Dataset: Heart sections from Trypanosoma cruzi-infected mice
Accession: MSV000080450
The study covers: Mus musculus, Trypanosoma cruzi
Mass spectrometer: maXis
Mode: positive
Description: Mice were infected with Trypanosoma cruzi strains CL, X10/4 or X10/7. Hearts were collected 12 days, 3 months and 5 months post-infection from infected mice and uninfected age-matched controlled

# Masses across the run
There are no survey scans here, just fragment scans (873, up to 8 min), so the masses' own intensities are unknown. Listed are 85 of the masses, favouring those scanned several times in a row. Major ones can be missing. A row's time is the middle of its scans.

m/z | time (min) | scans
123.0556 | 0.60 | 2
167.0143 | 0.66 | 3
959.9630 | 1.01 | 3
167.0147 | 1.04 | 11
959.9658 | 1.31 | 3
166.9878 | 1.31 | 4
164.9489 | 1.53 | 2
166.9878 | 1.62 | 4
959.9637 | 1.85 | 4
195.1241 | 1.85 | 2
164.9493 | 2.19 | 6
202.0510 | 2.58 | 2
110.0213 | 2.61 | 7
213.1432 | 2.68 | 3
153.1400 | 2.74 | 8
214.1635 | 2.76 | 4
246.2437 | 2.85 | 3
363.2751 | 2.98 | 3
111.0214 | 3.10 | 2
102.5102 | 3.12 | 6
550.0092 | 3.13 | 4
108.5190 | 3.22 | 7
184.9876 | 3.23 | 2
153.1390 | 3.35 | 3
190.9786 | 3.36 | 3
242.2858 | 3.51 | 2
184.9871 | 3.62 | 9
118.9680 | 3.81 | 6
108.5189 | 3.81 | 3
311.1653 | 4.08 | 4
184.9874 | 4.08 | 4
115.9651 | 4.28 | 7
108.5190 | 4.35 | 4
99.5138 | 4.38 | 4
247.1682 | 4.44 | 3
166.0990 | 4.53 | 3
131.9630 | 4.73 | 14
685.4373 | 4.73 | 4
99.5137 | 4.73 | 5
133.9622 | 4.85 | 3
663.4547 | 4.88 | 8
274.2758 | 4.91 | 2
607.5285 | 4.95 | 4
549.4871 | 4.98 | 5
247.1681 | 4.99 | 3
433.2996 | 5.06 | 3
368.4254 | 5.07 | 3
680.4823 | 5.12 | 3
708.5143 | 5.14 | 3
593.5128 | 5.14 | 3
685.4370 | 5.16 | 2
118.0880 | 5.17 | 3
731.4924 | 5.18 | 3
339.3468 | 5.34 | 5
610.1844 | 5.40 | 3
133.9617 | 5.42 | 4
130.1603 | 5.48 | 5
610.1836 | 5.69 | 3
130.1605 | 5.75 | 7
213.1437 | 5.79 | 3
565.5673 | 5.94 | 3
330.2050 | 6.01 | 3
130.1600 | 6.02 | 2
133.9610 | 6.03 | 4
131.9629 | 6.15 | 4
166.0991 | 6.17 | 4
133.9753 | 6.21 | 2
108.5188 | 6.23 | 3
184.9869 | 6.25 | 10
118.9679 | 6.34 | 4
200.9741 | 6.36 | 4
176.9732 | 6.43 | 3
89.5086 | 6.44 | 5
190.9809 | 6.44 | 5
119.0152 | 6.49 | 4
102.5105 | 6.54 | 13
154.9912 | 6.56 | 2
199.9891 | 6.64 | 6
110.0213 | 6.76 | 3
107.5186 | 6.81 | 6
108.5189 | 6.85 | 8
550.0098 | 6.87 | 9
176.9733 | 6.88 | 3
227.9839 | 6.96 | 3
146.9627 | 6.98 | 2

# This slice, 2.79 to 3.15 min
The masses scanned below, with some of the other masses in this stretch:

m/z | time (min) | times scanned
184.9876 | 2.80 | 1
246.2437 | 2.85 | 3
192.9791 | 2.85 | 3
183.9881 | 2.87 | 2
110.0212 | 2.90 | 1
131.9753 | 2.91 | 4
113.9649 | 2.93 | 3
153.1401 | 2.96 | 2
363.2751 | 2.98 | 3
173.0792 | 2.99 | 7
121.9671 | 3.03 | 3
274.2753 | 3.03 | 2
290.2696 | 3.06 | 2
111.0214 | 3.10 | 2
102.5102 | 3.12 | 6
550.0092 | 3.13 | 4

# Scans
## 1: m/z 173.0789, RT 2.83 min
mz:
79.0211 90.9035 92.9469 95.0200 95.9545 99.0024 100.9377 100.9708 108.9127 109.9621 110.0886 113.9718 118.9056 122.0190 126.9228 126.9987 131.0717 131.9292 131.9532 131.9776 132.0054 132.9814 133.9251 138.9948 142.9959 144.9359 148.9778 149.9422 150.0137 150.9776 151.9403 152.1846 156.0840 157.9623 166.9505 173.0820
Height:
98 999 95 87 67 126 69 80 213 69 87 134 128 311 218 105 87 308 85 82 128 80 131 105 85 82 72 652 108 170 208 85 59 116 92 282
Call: Tentative composition C6H14NaO4+. The call may need more than this one scan. Much of the strong signal is not assigned to this ion.

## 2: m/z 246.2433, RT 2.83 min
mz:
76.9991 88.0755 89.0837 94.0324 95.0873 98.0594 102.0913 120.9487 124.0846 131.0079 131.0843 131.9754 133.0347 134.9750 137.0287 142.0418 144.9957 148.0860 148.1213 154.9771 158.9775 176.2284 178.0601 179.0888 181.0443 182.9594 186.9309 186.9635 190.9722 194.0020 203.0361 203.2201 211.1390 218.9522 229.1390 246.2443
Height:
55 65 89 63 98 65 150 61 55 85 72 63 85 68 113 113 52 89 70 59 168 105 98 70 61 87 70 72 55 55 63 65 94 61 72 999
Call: Tentative composition C14H32NO2+.

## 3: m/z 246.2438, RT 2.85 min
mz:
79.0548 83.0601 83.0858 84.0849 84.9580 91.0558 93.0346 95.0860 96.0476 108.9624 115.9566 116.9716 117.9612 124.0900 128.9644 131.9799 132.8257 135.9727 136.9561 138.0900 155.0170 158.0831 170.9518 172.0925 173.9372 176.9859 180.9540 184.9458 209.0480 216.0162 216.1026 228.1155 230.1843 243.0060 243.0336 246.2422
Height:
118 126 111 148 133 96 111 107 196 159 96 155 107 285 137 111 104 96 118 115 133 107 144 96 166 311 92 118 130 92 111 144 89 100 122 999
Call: Tentative composition C14H32NO2+. A better scan would help confirm this. Much of the strong signal is not assigned to this ion.

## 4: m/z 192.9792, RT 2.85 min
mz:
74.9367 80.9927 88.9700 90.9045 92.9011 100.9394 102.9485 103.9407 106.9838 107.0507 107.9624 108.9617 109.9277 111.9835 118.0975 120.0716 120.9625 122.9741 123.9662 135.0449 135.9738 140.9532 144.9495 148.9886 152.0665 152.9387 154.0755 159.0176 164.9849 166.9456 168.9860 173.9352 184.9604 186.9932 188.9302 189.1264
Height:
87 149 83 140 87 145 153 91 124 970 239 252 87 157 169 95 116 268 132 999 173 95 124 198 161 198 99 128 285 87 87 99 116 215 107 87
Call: Precursor loses CO to 164.9849, CO2 to 148.9886.

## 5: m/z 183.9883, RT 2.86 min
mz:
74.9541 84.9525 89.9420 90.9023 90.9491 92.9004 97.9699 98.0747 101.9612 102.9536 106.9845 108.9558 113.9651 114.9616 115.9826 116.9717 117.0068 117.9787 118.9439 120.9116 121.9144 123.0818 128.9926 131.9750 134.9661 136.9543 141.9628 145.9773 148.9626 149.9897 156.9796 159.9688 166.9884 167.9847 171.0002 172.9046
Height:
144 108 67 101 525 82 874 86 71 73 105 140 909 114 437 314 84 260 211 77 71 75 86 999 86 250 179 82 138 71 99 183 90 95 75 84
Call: Likely inorganic or metal-containing ion. (p = 0.80)

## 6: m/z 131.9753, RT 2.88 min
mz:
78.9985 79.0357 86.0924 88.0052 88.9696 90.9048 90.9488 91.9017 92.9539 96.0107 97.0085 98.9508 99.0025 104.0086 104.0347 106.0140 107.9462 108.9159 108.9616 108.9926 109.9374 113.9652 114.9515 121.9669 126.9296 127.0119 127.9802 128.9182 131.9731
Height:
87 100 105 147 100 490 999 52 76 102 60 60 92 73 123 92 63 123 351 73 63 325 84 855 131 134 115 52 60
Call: Likely inorganic or metal-containing ion. A better scan would help confirm this. (p = 0.78)

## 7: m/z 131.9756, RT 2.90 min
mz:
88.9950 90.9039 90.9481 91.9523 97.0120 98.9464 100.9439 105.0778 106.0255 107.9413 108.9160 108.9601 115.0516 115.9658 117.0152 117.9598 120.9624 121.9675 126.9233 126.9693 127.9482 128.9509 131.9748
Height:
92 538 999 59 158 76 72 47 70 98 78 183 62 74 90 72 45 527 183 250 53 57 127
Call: Likely inorganic or metal-containing ion. (p = 0.80)

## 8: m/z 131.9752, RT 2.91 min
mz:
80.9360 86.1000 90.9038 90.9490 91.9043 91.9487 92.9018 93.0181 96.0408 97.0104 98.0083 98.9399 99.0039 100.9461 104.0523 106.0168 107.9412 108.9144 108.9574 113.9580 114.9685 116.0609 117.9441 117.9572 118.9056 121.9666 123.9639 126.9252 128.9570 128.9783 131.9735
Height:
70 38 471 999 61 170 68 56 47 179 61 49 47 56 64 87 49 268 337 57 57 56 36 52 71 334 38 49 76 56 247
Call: Likely inorganic or metal-containing ion. (p = 0.80)

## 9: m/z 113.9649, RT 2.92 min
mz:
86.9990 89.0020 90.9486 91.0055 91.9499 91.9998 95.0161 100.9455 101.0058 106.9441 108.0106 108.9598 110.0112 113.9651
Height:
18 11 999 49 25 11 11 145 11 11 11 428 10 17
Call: Likely iron adduct ion: FeC2H4NO+. (p = 0.96)

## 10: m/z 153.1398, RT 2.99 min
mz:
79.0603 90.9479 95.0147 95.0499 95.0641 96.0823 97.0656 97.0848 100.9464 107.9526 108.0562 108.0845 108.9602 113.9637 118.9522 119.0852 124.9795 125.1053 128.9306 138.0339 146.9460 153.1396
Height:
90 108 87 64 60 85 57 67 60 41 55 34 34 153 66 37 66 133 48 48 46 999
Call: Tentative composition C9H17N2+.

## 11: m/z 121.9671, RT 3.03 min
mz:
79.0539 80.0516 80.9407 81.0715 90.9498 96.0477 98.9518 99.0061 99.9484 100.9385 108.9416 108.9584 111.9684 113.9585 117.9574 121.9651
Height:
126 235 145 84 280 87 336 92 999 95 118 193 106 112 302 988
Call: Likely inorganic or metal-containing ion. (p = 0.80)

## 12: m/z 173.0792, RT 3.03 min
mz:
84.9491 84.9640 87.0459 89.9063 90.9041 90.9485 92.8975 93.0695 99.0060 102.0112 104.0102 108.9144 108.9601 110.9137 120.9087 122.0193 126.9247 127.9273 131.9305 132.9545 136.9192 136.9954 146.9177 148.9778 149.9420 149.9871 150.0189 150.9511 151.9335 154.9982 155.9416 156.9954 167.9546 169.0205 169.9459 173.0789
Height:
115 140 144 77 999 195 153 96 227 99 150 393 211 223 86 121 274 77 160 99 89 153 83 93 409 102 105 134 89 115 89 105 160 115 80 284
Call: Tentative composition C8H13O4+. The call may need more than this one scan. Much of the strong signal is not assigned to this ion.

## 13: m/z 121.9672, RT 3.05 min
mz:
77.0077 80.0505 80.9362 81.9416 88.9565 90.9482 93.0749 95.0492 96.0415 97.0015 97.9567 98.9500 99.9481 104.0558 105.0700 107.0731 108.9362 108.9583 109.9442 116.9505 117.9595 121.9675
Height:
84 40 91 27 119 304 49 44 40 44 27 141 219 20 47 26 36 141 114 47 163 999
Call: Likely inorganic or metal-containing ion. (p = 0.80)

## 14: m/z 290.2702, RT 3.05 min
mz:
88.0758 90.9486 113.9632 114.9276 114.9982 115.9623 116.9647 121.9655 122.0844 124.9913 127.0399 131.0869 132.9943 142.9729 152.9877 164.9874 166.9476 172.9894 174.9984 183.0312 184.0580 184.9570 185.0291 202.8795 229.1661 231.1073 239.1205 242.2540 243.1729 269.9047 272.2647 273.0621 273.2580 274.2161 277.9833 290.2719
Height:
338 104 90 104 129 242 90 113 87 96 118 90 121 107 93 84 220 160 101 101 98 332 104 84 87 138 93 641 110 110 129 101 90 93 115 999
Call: Unassigned.

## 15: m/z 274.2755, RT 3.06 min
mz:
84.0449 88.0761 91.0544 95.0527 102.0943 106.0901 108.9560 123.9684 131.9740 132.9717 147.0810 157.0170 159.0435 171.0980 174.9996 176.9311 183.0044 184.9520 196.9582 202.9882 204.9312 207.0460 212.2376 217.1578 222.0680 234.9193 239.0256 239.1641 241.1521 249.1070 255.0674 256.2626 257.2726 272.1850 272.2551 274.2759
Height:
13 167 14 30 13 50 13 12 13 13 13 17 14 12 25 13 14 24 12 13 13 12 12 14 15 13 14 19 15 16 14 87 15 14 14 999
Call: Tentative composition C16H36NO2+. (p = 0.85).
Peak formulas, by exact mass:
88.0761 C4H10NO+
212.2376 C14H30N+ loss of C2H6O2
256.2626 C16H34NO+ loss of H2O
274.2759 C16H36NO2+ precursor
Chance of each structure:
24% Palmitic acid, CCCCCCCCCCCCCCCC(=O)O as [M+NH4]+
11% Lauryldiethanolamine, CCCCCCCCCCCCN(CCO)CCO as [M+H]+
65% other

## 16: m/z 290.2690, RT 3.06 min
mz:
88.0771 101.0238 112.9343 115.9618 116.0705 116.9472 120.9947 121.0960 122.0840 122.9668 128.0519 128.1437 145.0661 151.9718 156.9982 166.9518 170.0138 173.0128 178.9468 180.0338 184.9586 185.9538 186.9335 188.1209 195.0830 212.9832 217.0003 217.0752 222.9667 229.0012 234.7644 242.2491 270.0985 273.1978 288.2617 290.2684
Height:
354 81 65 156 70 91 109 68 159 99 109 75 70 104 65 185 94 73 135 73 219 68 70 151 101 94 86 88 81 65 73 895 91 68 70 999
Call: Tentative composition C16H36NO3+.

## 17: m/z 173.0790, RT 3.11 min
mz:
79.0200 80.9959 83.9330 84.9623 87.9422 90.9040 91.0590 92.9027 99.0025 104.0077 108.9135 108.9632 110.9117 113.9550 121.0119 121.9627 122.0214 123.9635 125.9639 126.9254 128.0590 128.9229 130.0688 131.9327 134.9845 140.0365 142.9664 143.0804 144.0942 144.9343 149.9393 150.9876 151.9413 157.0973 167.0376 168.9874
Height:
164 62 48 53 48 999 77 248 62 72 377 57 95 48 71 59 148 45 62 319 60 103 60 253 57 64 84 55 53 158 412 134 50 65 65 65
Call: Tentative composition C6H14NaO4+. The call may need more than this one scan. Much of the strong signal is not assigned to this ion.

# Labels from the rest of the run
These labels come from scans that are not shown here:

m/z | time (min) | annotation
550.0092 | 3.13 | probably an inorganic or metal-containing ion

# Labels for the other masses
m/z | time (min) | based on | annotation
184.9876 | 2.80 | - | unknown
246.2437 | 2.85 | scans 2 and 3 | tentatively C14H32NO2+
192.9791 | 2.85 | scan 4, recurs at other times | unknown (perhaps background, or a peak's tail)
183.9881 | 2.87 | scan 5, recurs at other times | probably an inorganic or metal-containing ion (perhaps background, or a peak's tail)
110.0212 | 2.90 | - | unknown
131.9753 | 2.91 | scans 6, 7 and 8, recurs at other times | probably an inorganic or metal-containing ion (perhaps background, or a peak's tail)
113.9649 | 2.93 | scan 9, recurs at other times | probably an iron adduct ion (perhaps background, or a peak's tail)
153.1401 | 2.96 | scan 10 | tentatively C9H17N2+
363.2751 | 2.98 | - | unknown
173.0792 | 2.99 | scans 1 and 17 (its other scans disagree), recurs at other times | tentatively C6H14NaO4+ (the spectrum may be mixed) (perhaps background, or a peak's tail)
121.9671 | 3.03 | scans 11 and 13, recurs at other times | probably an inorganic or metal-containing ion (perhaps background, or a peak's tail)
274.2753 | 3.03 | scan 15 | tentatively C16H36NO2+
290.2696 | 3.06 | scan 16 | tentatively C16H36NO3+
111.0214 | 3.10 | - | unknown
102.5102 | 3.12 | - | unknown